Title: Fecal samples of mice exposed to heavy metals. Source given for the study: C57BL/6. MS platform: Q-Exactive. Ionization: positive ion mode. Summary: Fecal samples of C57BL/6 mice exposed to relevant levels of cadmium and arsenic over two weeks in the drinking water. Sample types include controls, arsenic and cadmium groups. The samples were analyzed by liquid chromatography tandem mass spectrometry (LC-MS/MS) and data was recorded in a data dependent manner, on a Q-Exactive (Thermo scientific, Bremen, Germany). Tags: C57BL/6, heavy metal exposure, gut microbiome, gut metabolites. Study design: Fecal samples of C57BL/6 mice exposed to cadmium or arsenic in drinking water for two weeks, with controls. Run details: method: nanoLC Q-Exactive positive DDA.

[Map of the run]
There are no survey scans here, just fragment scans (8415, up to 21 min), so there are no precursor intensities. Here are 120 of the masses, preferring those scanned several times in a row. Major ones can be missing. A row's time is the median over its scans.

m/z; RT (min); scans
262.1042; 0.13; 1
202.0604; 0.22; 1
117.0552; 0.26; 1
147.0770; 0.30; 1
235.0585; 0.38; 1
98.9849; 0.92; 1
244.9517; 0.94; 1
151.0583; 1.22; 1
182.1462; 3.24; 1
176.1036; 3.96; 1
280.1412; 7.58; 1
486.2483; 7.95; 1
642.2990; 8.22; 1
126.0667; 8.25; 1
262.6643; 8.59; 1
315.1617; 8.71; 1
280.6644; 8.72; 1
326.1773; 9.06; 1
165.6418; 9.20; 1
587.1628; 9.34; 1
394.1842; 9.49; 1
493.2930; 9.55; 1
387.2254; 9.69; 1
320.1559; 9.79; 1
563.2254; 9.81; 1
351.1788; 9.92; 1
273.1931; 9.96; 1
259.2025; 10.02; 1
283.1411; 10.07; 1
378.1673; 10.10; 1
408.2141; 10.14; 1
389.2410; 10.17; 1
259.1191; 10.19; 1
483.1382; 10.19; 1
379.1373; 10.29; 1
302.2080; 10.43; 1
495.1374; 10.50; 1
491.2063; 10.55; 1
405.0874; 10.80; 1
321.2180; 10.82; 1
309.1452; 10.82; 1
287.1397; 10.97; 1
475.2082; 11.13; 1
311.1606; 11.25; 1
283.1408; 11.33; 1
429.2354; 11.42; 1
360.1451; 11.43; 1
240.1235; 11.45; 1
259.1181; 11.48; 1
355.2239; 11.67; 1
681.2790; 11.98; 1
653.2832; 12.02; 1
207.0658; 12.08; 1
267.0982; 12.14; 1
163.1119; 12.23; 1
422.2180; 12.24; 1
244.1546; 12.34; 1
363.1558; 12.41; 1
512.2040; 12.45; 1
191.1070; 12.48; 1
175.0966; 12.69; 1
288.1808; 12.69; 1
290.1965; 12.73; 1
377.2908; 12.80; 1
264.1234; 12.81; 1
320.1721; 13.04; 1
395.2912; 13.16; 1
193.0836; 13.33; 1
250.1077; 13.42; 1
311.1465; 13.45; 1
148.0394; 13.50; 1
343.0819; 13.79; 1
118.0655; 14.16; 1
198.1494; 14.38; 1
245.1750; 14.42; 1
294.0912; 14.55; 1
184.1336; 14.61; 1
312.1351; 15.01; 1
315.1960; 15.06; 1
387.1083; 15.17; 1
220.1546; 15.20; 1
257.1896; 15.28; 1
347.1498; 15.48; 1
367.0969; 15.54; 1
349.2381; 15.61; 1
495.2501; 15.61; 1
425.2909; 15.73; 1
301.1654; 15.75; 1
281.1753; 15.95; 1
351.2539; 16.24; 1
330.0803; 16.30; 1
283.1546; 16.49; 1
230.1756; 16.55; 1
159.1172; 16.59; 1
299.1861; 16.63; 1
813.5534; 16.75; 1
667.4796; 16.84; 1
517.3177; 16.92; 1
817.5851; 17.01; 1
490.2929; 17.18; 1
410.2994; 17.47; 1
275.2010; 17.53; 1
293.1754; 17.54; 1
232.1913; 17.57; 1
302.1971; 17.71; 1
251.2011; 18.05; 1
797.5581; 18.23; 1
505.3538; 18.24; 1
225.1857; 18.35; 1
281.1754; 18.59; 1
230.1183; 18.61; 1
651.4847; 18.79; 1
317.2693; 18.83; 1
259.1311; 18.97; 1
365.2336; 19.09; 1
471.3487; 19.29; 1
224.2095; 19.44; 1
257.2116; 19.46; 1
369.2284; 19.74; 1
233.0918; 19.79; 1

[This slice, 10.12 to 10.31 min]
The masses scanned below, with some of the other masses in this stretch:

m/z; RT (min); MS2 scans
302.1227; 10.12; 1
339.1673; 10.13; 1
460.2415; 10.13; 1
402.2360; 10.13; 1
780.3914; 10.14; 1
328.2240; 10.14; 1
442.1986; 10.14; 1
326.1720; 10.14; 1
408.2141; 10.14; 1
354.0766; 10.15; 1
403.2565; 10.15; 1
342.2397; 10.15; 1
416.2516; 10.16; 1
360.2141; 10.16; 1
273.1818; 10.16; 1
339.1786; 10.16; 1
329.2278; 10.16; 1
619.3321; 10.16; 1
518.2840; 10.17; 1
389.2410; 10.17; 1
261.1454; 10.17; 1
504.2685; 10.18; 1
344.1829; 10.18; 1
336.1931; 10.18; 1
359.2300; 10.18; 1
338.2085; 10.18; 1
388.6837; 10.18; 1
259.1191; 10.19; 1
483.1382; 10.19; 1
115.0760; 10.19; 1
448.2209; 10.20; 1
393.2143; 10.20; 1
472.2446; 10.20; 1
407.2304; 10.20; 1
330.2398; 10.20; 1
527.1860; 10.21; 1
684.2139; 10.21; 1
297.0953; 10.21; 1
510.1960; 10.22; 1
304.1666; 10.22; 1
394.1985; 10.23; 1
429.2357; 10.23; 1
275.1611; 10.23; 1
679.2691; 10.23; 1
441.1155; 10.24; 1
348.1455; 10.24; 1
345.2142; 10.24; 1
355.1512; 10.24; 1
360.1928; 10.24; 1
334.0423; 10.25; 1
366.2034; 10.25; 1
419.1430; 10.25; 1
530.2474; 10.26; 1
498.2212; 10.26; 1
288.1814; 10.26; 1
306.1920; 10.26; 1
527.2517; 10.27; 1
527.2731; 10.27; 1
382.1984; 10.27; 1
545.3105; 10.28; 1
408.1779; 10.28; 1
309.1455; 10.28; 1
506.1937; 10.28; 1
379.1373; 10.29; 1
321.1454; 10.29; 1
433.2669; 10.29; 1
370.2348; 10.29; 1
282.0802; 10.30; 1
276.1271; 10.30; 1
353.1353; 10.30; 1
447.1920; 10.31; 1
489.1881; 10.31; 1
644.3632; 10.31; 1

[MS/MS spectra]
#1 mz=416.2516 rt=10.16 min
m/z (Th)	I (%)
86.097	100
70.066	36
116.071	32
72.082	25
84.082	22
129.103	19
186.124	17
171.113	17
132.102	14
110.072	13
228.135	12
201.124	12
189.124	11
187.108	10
Ion formula probably C18H34N5O6+.
Peak formulas, by exact mass: 70.066: C4H8N+ | 72.082: C4H10N+ | 84.082: C5H10N+ | 86.097: C5H12N+ | 110.072: C5H8N3+ | 116.071: C5H10NO2+ | 129.103: C6H13N2O+ | 132.102: C6H14NO2+ | 171.113: C8H15N2O2+ | 186.124: C8H16N3O2+ | 187.108: C8H15N2O3+ | 189.124: C8H17N2O3+ | 201.124: C9H17N2O3+ | 228.135: C10H18N3O3+

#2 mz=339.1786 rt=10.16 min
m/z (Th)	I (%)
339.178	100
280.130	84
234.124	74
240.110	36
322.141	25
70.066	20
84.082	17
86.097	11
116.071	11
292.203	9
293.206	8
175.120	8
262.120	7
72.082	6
Small ions: 116.071 C5H10NO2+, 86.097 C5H12N+, 84.082 C5H10N+, 72.082 C4H10N+, 70.066 C4H8N+.

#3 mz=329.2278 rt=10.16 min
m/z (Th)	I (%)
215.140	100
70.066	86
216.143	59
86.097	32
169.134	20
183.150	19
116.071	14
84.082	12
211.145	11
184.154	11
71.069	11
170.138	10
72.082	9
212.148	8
[M+H]+ of C16H29N3O4; a weak lead is CCC(C)C(NC(=O)C1CCCN1C(=O)C(N)C(C)C)C(=O)O or something close to it. The selected precursor is its M+1 isotope peak.

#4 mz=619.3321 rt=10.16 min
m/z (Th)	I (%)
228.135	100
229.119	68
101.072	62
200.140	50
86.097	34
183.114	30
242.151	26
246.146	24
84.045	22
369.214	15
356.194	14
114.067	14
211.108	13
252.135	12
Small ions: 114.067 C4H8N3O+, 101.072 C4H9N2O+, 86.097 C5H12N+, 84.045 C4H6NO+.

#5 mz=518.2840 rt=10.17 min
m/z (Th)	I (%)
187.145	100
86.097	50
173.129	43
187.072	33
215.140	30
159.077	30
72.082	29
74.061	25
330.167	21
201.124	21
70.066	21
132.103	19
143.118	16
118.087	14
Ion C22H40N5O9+, likely [M+H]+ of C22H39N5O9; structure open.
Peak formulas, by exact mass: 70.066: C4H8N+ | 72.082: C4H10N+ | 74.061: C3H8NO+ | 86.097: C5H12N+ | 118.087: C5H12NO2+ | 132.103: C6H14NO2+ | 143.118: C7H15N2O+ | 159.077: C6H11N2O3+ | 173.129: C8H17N2O2+ | 187.072: C7H11N2O4+ | 187.145: C9H19N2O2+ | 201.124: C9H17N2O3+ | 215.140: C10H19N2O3+ | 330.167: C14H24N3O6+

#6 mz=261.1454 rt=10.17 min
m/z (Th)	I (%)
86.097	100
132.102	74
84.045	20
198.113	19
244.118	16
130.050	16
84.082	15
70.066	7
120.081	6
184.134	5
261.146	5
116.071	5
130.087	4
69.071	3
[M+H]+ of C11H20N2O5; a weak lead is 2-[[(4S)-4-amino-4-carboxybutanoyl]amino]hexanoic acid, CCCCC(NC(=O)CCC(N)C(=O)O)C(=O)O or something close to it. Likely class: Carboxylic acids and derivatives.
Peak formulas, by exact mass: 70.066: C4H8N+ | 84.045: C4H6NO+ | 84.082: C5H10N+ | 86.097: C5H12N+ | 116.071: C5H10NO2+ | 120.081: C8H10N+ | 130.050: C5H8NO3+ | 130.087: C6H12NO2+ | 132.102: C6H14NO2+ | 184.134: C10H18NO2+ (CH3NO3 lost) | 198.113: C10H16NO3+ (CH5NO2 lost) | 244.118: C11H18NO5+ (NH3 lost) | 261.146: precursor

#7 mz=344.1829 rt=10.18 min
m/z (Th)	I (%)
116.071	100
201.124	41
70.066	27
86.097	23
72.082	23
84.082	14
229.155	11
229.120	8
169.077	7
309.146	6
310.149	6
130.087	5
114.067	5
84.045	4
[M+H]+ of C15H25N3O6; a weak lead is Asp-Ile-Pro, CCC(C)C(NC(=O)C(N)CC(=O)O)C(=O)N1CCCC1C(=O)O or something close to it. Likely class: Carboxylic acids and derivatives.
Peak formulas, by exact mass: 70.066: C4H8N+ | 72.082: C4H10N+ | 84.045: C4H6NO+ | 84.082: C5H10N+ | 86.097: C5H12N+ | 114.067: C4H8N3O+ | 116.071: C5H10NO2+ | 130.087: C6H12NO2+ | 169.077: C11H9N2+ | 201.124: C9H17N2O3+ | 229.120: C10H17N2O4+ | 229.155: C11H21N2O3+ | 309.146: C15H21N2O5+ (H2O + NH3 lost)

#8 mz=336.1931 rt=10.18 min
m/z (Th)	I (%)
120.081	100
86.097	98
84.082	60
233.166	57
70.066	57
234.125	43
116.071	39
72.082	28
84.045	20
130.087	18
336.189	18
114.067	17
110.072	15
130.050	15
[M+H]+ of C17H25N3O4; a weak lead is Phe-Leu-Gly, CC(C)CC(NC(=O)C(N)Cc1ccccc1)C(=O)NCC(=O)O or something close to it.
Peak formulas, by exact mass: 70.066: C4H8N+ | 72.082: C4H10N+ | 84.045: C4H6NO+ | 84.082: C5H10N+ | 86.097: C5H12N+ | 110.072: C5H8N3+ | 114.067: C4H8N3O+ | 116.071: C5H10NO2+ | 120.081: C8H10N+ | 130.050: C5H8NO3+ | 130.087: C6H12NO2+ | 233.166: C14H21N2O+ | 234.125: C12H16N3O2+

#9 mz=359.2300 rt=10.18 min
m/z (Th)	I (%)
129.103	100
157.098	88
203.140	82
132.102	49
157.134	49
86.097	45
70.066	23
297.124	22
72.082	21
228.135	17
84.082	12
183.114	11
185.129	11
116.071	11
Ion C16H31N4O5+, likely [M+H]+ of C16H30N4O5; structure open. Likely class: Polypeptides.
Chance of each structure for C16H30N4O5 [M+H]+: CCC(C)C(NC(=O)C(C)NC(=O)C(NC(=O)CN)C(C)C)C(=O)O (in silico): 0.13 | something else: 0.87
Peak formulas, by exact mass: 70.066: C4H8N+ | 72.082: C4H10N+ | 84.082: C5H10N+ | 86.097: C5H12N+ | 116.071: C5H10NO2+ | 129.103: C6H13N2O+ | 132.102: C6H14NO2+ | 157.098: C7H13N2O2+ | 157.134: C8H17N2O+ | 183.114: C9H15N2O2+ | 185.129: C9H17N2O2+ | 203.140: C9H19N2O3+ | 228.135: C10H18N3O3+

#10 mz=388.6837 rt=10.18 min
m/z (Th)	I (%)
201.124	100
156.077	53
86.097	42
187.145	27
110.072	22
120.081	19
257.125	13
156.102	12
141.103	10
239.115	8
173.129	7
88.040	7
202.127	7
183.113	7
Small ions: 156.077 C6H10N3O2+, 120.081 C8H10N+, 110.072 C5H8N3+, 88.040 C3H6NO2+, 86.097 C5H12N+.

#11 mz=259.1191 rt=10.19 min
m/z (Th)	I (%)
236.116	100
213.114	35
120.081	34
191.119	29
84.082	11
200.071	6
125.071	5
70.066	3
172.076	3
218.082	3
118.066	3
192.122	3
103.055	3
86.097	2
Losses from the precursor: CH2O2 to 213.114. Small ions: 120.081 C8H10N+, 84.082 C5H10N+.

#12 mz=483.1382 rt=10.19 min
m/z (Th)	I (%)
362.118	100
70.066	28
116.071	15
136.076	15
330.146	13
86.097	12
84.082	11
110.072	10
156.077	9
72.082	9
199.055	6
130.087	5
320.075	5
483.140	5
Ion C20H27N4O6S2+, likely [M+H]+ of C20H26N4O6S2; structure open.
Peak formulas, by exact mass: 70.066: C4H8N+ | 72.082: C4H10N+ | 84.082: C5H10N+ | 86.097: C5H12N+ | 110.072: C5H8N3+ | 116.071: C5H10NO2+ | 130.087: C6H12NO2+ | 136.076: C8H10NO+ | 156.077: C6H10N3O2+ | 330.146: C17H20N3O4+ | 362.118: C17H20N3O4S+ | 483.140: precursor

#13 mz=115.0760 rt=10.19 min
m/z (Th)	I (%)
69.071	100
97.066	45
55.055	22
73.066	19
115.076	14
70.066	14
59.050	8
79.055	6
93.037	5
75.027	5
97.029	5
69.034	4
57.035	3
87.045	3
Losses from the precursor: H2O to 97.066, C2H2O to 73.066, CH2O2 to 69.071, C2H4O2 to 55.055. Small ions: 97.066 C6H9O+, 73.066 C4H9O+, 70.066 C4H8N+, 69.071 C5H9+.

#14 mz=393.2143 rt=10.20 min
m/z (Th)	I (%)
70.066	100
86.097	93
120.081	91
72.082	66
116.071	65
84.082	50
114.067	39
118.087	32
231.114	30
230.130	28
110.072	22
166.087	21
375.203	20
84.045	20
Ion C19H29N4O5+, likely [M+H]+ of C19H28N4O5; structure open. Likely class: Polypeptides. This scan alone may not settle the call.
Peak formulas, by exact mass: 70.066: C4H8N+ | 72.082: C4H10N+ | 84.045: C4H6NO+ | 84.082: C5H10N+ | 86.097: C5H12N+ | 110.072: C5H8N3+ | 114.067: C4H8N3O+ | 116.071: C5H10NO2+ | 118.087: C5H12NO2+ | 120.081: C8H10N+ | 166.087: C9H12NO2+ | 230.130: C13H16N3O+ | 231.114: C13H15N2O2+

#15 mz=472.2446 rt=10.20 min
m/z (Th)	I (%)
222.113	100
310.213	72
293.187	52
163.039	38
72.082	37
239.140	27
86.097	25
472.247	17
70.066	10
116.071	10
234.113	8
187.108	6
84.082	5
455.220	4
Ion C25H34N3O6+, likely [M+H]+ of C25H33N3O6; structure open.
Chance of each structure for C25H33N3O6 [M+H]+: O=C(C=Cc1ccc(O)c(O)c1)NCCCCNCCCNC(=O)CCc1ccc(O)c(O)c1: 0.19 | NCCCCN(CCCNC(=O)CCc1ccc(O)c(O)c1)C(=O)C=Cc1ccc(O)c(O)c1 (in silico): 0.05 | something else: 0.76
Peak formulas, by exact mass: 70.066: C4H8N+ | 72.082: C4H10N+ | 84.082: C5H10N+ | 86.097: C5H12N+ | 116.071: C5H10NO2+ | 163.039: C9H7O3+ | 187.108: C8H15N2O3+ | 222.113: C12H16NO3+ | 234.113: C13H16NO3+ | 239.140: C12H19N2O3+ | 293.187: C16H25N2O3+ | 310.213: C16H28N3O3+ | 472.247: precursor

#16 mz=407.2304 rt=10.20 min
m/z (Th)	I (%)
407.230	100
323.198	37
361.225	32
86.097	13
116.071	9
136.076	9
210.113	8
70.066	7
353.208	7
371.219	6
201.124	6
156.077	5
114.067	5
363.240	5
The ion is C20H31N4O5+. Another ion of the same compound would help confirm this.
Peak formulas, by exact mass: 70.066: C4H8N+ | 86.097: C5H12N+ | 114.067: C4H8N3O+ | 116.071: C5H10NO2+ | 136.076: C8H10NO+ | 156.077: C6H10N3O2+ | 201.124: C9H17N2O3+ | 210.113: C11H16NO3+ | 323.198: C17H27N2O4+ (C3H4N2O lost) | 353.208: C18H29N2O5+ (C2H2N2 lost) | 361.225: C19H29N4O3+ (CH2O2 lost) | 363.240: C19H31N4O3+ (CO2 lost) | 407.230: precursor

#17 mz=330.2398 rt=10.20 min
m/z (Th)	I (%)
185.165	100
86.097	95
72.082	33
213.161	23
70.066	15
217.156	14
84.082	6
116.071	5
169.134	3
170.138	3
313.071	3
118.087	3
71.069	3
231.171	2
Ion C16H32N3O4+, likely [M+H]+ of C16H31N3O4; structure open.
Chance of each structure for C16H31N3O4 [M+H]+: Leu-Val-Val, CC(C)CC(N)C(=O)NC(C(=O)NC(C(=O)O)C(C)C)C(C)C: 0.11 | Ile-Val-Val, CCC(C)C(N)C(=O)NC(C(=O)NC(C(=O)O)C(C)C)C(C)C: 0.05 | Val-Ile-Val, CCC(C)C(NC(=O)C(N)C(C)C)C(=O)NC(C(=O)O)C(C)C: 0.05 | Val-Leu-Val, CC(C)CC(NC(=O)C(N)C(C)C)C(=O)NC(C(=O)O)C(C)C: 0.03 | something else: 0.76
Peak formulas, by exact mass: 70.066: C4H8N+ | 72.082: C4H10N+ | 84.082: C5H10N+ | 86.097: C5H12N+ | 116.071: C5H10NO2+ | 185.165: C10H21N2O+ | 213.161: C11H21N2O2+ | 217.156: C10H21N2O3+

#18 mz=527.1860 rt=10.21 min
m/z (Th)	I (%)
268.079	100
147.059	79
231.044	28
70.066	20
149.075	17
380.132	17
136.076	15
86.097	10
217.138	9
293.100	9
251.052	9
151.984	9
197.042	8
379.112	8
Ion C19H35N4O9S2+, likely [M+H]+ of C19H34N4O9S2; structure open.
Chance of each structure for C19H34N4O9S2 [M+H]+: CC(C)(CO)C(O)C(=O)NCCC(=O)NCCSSCC(NC(=O)CCC(N)C(=O)O)C(=O)O (in silico): 0.13 | something else: 0.87
Peak formulas, by exact mass: 70.066: C4H8N+ | 86.097: C5H12N+ | 136.076: C8H10NO+ | 147.059: C5H11N2OS+ | 149.075: C5H13N2OS+ | 217.138: C10H21N2OS+ | 231.044: C8H11N2O4S+ | 380.132: C14H26N3O5S2+

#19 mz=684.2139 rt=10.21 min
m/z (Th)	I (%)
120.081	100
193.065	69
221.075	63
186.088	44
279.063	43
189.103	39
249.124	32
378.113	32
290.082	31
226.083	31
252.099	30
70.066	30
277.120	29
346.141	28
Ion C27H38N7O10S2+, likely [M+H]+ of C27H37N7O10S2; structure open.
Chance of each structure for C27H37N7O10S2 [M+H]+: CC1NC(=O)C(CC(N)=O)NC(=O)C(CCC(=O)O)NC(=O)C(Cc2ccccc2)NC(=O)C(N)CSSCC(C(=O)O)NC1=O (in silico): 0.13 | something else: 0.87
Peak formulas, by exact mass: 70.066: C4H8N+ | 120.081: C8H10N+ | 186.088: C7H12N3O3+ | 189.103: C11H13N2O+ | 221.075: C11H13N2OS+ | 226.083: C9H12N3O4+ | 249.124: C13H17N2O3+ | 252.099: C11H14N3O4+ | 277.120: C14H17N2O4+

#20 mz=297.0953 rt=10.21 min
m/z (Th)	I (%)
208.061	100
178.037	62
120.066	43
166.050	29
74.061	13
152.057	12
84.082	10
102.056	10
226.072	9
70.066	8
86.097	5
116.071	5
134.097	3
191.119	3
Small ions: 120.066 C4H10NO3+, 102.056 C4H8NO2+, 84.082 C5H10N+, 74.061 C3H8NO+, 70.066 C4H8N+.

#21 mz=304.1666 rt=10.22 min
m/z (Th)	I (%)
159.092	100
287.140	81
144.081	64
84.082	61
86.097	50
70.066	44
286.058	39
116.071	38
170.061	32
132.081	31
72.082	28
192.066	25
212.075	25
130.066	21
[M+H]+ of C16H21N3O3; probably tryptophylvaline, CC(C)C(NC(=O)C(N)Cc1c[nH]c2ccccc12)C(=O)O or a near isomer. Likely class: Carboxylic acids and derivatives.
Peak formulas, by exact mass: 70.066: C4H8N+ | 72.082: C4H10N+ | 84.082: C5H10N+ | 86.097: C5H12N+ | 116.071: C5H10NO2+ | 130.066: C9H8N+ | 132.081: C9H10N+ | 144.081: C10H10N+ | 159.092: C10H11N2+ | 170.061: C11H8NO+ | 192.066: C10H10NO3+ | 287.140: C16H19N2O3+ (NH3 lost)

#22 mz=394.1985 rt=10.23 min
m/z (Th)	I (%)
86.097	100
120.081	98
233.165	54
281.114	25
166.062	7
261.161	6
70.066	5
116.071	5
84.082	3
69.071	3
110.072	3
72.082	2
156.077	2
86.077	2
[M+H]+ of C19H27N3O6; a weak lead is Ile-Phe-Asp, CCC(C)C(N)C(=O)NC(Cc1ccccc1)C(=O)NC(CC(=O)O)C(=O)O or something close to it. Likely class: Carboxylic acids and derivatives.
Peak formulas, by exact mass: 70.066: C4H8N+ | 86.097: C5H12N+ | 116.071: C5H10NO2+ | 120.081: C8H10N+ | 166.062: C7H8N3O2+ | 233.165: C14H21N2O+ | 261.161: C15H21N2O2+ | 281.114: C13H17N2O5+

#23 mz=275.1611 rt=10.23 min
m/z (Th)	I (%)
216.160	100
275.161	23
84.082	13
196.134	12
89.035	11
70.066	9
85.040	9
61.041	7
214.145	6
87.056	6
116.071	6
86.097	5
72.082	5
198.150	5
Ion formula probably C12H23N2O5+.
Peak formulas, by exact mass: 70.066: C4H8N+ | 72.082: C4H10N+ | 84.082: C5H10N+ | 85.040: C3H5N2O+ | 86.097: C5H12N+ | 87.056: C3H7N2O+ | 89.035: C2H5N2O2+ | 116.071: C5H10NO2+ | 196.134: C11H18NO2+ (CH5NO3 lost) | 198.150: C11H20NO2+ (CH3NO3 lost) | 214.145: C11H20NO3+ (CH3NO2 lost) | 216.160: C11H22NO3+ (CHNO2 lost) | 275.161: precursor

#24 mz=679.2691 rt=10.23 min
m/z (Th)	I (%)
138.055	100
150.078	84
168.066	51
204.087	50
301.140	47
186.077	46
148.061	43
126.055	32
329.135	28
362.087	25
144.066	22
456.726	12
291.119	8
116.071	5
[M+H]+ of C27H42N4O16; probably (NAG)(anNAM)-Ae, CC(=O)NC1C(OC2C3COC(O3)C(NC(C)=O)C2OC(C)C(=O)NC(C)C(=O)NC(CCC(=O)O)C(=O)O)OC(CO)C(O)C1O or a near isomer. Likely class: Carboxylic acids and derivatives.
Chance of each structure: (NAG)(anNAM)-Ae, CC(=O)NC1C(OC2C3COC(O3)C(NC(C)=O)C2OC(C)C(=O)NC(C)C(=O)NC(CCC(=O)O)C(=O)O)OC(CO)C(O)C1O as [M+H]+: 0.25 | (NAG)(NAM)-Ae, CC(=O)NC1C(OC2C(CO)OC(O)C(NC(C)=O)C2OC(C)C(=O)NC(C)C(=O)NC(CCC(=O)O)C(=O)O)OC(CO)C(O)C1O as [M+H-H2O]+: 0.04 | something else: 0.71
Peak formulas, by exact mass: 116.071: C5H10NO2+ | 126.055: C6H8NO2+ | 138.055: C7H8NO2+ | 144.066: C6H10NO3+ | 148.061: C5H10NO4+ | 150.078: C5H12NO4+ | 168.066: C8H10NO3+ | 186.077: C8H12NO4+ | 204.087: C8H14NO5+ | 301.140: C13H21N2O6+

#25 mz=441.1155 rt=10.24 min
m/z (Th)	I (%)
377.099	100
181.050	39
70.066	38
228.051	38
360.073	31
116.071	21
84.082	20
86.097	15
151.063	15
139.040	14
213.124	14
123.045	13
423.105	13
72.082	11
Losses from the precursor: H2O to 423.105. Candidate ion formulas, none certain: C18H21N2O11+ 0.90. The first would be C18H20N2O11 as [M+H]+. Assuming C18H21N2O11+: peaks explained: 423.105 C18H19N2O10+, 377.099 C17H17N2O8+, 360.073 C17H14NO8+, 228.051 C9H10NO6+, 213.124 C10H17N2O3+, 181.050 C9H9O4+, 139.040 C7H7O3+, 123.045 C7H7O2+, 116.071 C5H10NO2+, 86.097 C5H12N+, 84.082 C5H10N+, 72.082 C4H10N+, 70.066 C4H8N+.

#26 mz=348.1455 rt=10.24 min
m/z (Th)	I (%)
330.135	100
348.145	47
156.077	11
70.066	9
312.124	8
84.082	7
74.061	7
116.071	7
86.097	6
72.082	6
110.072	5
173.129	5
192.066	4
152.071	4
Ion C18H22NO6+, likely [M+H]+ of C18H21NO6; structure open.
Peak formulas, by exact mass: 70.066: C4H8N+ | 72.082: C4H10N+ | 74.061: C3H8NO+ | 84.082: C5H10N+ | 86.097: C5H12N+ | 116.071: C5H10NO2+ | 312.124: C18H18NO4+ (2 H2O lost) | 330.135: C18H20NO5+ (H2O lost) | 348.145: precursor

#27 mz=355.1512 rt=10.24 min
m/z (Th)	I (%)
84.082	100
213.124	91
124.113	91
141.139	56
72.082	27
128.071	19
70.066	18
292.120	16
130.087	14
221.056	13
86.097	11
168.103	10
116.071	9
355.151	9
Ion formula probably C16H23N2O7+. Another ion of the same compound would help confirm this.
Peak formulas, by exact mass: 70.066: C4H8N+ | 72.082: C4H10N+ | 84.082: C5H10N+ | 86.097: C5H12N+ | 116.071: C5H10NO2+ | 124.113: C8H14N+ | 128.071: C6H10NO2+ | 130.087: C6H12NO2+ | 141.139: C8H17N2+ | 168.103: C9H14NO2+ | 213.124: C10H17N2O3+ | 221.056: C10H9N2O4+ | 292.120: C15H18NO5+ (CH5NO2 lost) | 355.151: precursor

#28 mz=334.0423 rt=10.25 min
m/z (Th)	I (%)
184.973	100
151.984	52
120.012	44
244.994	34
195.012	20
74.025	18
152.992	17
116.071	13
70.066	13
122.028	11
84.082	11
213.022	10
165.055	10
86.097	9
Ion C12H16NO6S2+, likely [M+H]+ of C12H15NO6S2; structure open.
Chance of each structure for C12H15NO6S2 [M+H]+: NC(CSSC(Cc1ccc(O)c(O)c1)C(=O)O)C(=O)O (in silico): 0.16 | something else: 0.84
Peak formulas, by exact mass: 70.066: C4H8N+ | 74.025: C2H4NO2+ | 84.082: C5H10N+ | 86.097: C5H12N+ | 116.071: C5H10NO2+ | 120.012: C3H6NO2S+ | 122.028: C3H8NO2S+ | 151.984: C3H6NO2S2+ | 165.055: C9H9O3+ | 184.973: C7H5O2S2+ | 195.012: C9H7O3S+ | 213.022: C9H9O4S+ | 244.994: C9H9O4S2+ (C3H7NO2 lost)

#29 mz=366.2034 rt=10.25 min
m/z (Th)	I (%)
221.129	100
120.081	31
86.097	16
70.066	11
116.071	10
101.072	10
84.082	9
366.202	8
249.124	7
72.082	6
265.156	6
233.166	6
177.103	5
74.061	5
[M+H]+ of C18H27N3O5; a weak lead is Thr-Phe-Val, CC(C)C(NC(=O)C(Cc1ccccc1)NC(=O)C(N)C(C)O)C(=O)O or something close to it.
Peak formulas, by exact mass: 70.066: C4H8N+ | 72.082: C4H10N+ | 74.061: C3H8NO+ | 84.082: C5H10N+ | 86.097: C5H12N+ | 101.072: C4H9N2O+ | 116.071: C5H10NO2+ | 120.081: C8H10N+ | 177.103: C10H13N2O+ | 221.129: C12H17N2O2+ | 233.166: C14H21N2O+ | 249.124: C13H17N2O3+ | 265.156: C14H21N2O3+ | 366.202: precursor

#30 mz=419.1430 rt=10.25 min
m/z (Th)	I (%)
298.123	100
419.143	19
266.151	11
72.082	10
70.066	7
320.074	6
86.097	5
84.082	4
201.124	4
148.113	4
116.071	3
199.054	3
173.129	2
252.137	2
Small ions: 86.097 C5H12N+, 72.082 C4H10N+, 70.066 C4H8N+. Candidate ion formulas, none certain: C16H27N4O5S2+ 0.14.

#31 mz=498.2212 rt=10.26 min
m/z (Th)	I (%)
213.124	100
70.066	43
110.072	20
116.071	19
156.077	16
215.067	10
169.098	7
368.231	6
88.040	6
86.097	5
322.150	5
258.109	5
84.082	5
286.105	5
Ion C21H32N5O9+, likely [M+H]+ of C21H31N5O9; structure open.
Chance of each structure for C21H31N5O9 [M+H]+: CC(=O)NCC(=O)NC(CC(=O)O)C(=O)NC(C)C(=O)N1CCCC1C(=O)N1CCCC1C(=O)O (in silico): 0.11 | something else: 0.89
Peak formulas, by exact mass: 70.066: C4H8N+ | 84.082: C5H10N+ | 86.097: C5H12N+ | 88.040: C3H6NO2+ | 110.072: C5H8N3+ | 116.071: C5H10NO2+ | 156.077: C6H10N3O2+ | 169.098: C8H13N2O2+ | 213.124: C10H17N2O3+ | 215.067: C8H11N2O5+ | 258.109: C10H16N3O5+ | 286.105: C11H16N3O6+ | 368.231: C17H30N5O4+

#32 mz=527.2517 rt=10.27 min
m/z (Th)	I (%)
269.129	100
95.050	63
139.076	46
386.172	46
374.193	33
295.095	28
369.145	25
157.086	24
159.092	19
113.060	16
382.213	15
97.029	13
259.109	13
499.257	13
Losses from the precursor: CO to 499.257. Small ions: 159.092 C10H11N2+, 113.060 C6H9O2+, 97.029 C5H5O2+, 95.050 C6H7O+. Candidate ion formulas, none certain: C27H35N4O7+ 0.11.

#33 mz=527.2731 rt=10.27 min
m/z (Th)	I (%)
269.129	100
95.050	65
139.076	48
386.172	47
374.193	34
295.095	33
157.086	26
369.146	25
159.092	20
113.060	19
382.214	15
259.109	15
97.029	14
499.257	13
Small ions: 159.092 C10H11N2+, 113.060 C6H9O2+, 97.029 C5H5O2+, 95.050 C6H7O+.

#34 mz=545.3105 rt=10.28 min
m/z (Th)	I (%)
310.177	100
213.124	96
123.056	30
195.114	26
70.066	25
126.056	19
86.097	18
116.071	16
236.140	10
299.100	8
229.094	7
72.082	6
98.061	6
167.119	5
Ion formula probably C27H41N6O6+.
Peak formulas, by exact mass: 70.066: C4H8N+ | 72.082: C4H10N+ | 86.097: C5H12N+ | 98.061: C5H8NO+ | 116.071: C5H10NO2+ | 123.056: C6H7N2O+ | 126.056: C6H8NO2+ | 167.119: C9H15N2O+ | 195.114: C10H15N2O2+ | 213.124: C10H17N2O3+ | 229.094: C8H13N4O4+ | 236.140: C12H18N3O2+ | 299.100: C11H15N4O6+ | 310.177: C15H24N3O4+

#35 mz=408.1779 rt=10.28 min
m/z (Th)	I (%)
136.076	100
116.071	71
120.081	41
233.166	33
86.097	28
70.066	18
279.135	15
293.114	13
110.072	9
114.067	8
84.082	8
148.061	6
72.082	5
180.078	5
Ion C19H26N3O7+, likely [M+H]+ of C19H25N3O7; structure open. Likely class: Carboxylic acids and derivatives.
Chance of each structure for C19H25N3O7 [M+H]+: NC(CCC(=O)NC(Cc1ccc(O)cc1)C(=O)N1CCCC1C(=O)O)C(=O)O (in silico): 0.13 | Tyr-Glu-Pro, NC(Cc1ccc(O)cc1)C(=O)NC(CCC(=O)O)C(=O)N1CCCC1C(=O)O: 0.04 | something else: 0.83
Peak formulas, by exact mass: 70.066: C4H8N+ | 72.082: C4H10N+ | 84.082: C5H10N+ | 86.097: C5H12N+ | 110.072: C5H8N3+ | 114.067: C4H8N3O+ | 116.071: C5H10NO2+ | 120.081: C8H10N+ | 136.076: C8H10NO+ | 148.061: C5H10NO4+ | 180.078: C8H10N3O2+ | 233.166: C14H21N2O+ | 279.135: C14H19N2O4+ | 293.114: C14H17N2O5+

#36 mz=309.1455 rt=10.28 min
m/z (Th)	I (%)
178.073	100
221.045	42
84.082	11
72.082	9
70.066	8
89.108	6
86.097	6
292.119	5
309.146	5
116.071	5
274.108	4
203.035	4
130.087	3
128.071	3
Ion formula probably C15H21N2O5+.
Peak formulas, by exact mass: 70.066: C4H8N+ | 72.082: C4H10N+ | 84.082: C5H10N+ | 86.097: C5H12N+ | 89.108: C4H13N2+ | 116.071: C5H10NO2+ | 178.073: C6H12NO5+ | 221.045: C11H9O5+ (C4H12N2 lost) | 274.108: C15H16NO4+ (H2O + NH3 lost) | 292.119: C15H18NO5+ (NH3 lost) | 309.146: precursor

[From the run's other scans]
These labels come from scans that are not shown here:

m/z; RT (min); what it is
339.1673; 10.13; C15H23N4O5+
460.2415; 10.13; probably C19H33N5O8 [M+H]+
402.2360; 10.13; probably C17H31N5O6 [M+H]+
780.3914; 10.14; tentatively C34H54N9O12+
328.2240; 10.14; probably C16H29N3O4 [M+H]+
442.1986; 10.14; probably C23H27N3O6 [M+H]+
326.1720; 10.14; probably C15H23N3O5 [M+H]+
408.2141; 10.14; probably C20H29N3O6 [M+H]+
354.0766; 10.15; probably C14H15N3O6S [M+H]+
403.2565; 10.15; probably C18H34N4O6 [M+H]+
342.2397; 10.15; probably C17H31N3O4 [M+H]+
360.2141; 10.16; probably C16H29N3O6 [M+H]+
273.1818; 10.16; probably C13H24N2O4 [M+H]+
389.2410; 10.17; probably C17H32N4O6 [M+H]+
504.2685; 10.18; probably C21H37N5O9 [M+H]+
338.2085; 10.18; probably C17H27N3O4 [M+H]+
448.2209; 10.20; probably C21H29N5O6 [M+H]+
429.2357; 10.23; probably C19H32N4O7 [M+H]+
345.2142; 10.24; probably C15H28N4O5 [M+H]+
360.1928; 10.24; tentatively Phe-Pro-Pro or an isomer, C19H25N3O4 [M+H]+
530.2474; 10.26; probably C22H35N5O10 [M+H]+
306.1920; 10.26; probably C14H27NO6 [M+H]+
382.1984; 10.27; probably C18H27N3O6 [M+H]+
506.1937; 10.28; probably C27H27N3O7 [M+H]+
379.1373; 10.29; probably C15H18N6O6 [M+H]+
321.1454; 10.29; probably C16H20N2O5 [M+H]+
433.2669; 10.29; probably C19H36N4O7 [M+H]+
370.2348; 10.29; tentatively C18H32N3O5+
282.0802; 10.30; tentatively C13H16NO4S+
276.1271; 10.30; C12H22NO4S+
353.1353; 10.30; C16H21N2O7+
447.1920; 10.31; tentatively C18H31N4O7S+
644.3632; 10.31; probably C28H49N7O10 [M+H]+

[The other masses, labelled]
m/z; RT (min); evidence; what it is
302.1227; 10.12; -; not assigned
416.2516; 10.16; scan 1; tentatively C18H34N5O6+
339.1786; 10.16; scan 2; not assigned
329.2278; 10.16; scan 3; perhaps an isotope peak of C16H30N3O4+
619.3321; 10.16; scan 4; not assigned
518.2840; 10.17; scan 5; probably C22H39N5O9 [M+H]+
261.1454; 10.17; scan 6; tentatively 2-[[(4S)-4-amino-4-carboxybutanoyl]amino]hexanoic acid or an isomer, C11H20N2O5 [M+H]+
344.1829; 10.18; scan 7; tentatively Asp-Ile-Pro or an isomer, C15H25N3O6 [M+H]+
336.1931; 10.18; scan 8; tentatively Phe-Leu-Gly or an isomer, C17H25N3O4 [M+H]+
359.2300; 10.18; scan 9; probably C16H30N4O5 [M+H]+
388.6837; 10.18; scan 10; not assigned
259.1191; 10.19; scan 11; not assigned
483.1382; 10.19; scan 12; probably C20H26N4O6S2 [M+H]+
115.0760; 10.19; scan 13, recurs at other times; not assigned (perhaps background, or a peak's tail)
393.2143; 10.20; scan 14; probably C19H28N4O5 [M+H]+
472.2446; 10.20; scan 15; probably C25H33N3O6 [M+H]+
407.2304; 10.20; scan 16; probably C20H31N4O5+
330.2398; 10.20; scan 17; probably C16H31N3O4 [M+H]+
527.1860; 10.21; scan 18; probably C19H34N4O9S2 [M+H]+
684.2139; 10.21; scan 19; probably C27H37N7O10S2 [M+H]+
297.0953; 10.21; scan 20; not assigned
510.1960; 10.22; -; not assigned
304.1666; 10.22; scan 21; likely tryptophylvaline or an isomer, C16H21N3O3 [M+H]+
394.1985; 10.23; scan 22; tentatively Ile-Phe-Asp or an isomer, C19H27N3O6 [M+H]+
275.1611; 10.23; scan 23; tentatively C12H23N2O5+
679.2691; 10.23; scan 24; likely (NAG)(anNAM)-Ae or an isomer, C27H42N4O16 [M+H]+
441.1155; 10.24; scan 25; not assigned
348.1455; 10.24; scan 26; probably C18H21NO6 [M+H]+
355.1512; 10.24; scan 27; tentatively C16H23N2O7+
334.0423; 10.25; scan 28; probably C12H15NO6S2 [M+H]+
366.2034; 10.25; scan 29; tentatively Thr-Phe-Val or an isomer, C18H27N3O5 [M+H]+
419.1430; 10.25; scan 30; not assigned
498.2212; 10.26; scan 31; probably C21H31N5O9 [M+H]+
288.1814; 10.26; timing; probably [M+H-H2O]+ of the molecule that gives 306.1920 (C14H27NO6)
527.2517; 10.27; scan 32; not assigned
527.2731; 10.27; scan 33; not assigned
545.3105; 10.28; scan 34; tentatively C27H41N6O6+
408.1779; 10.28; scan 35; probably C19H25N3O7 [M+H]+
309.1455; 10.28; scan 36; tentatively C15H21N2O5+
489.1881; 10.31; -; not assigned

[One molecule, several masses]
- At 10.26 min, 2 masses probably come from one molecule, C14H27NO6: 306.1920 [M+H]+ and 288.1814 [M+H-H2O]+.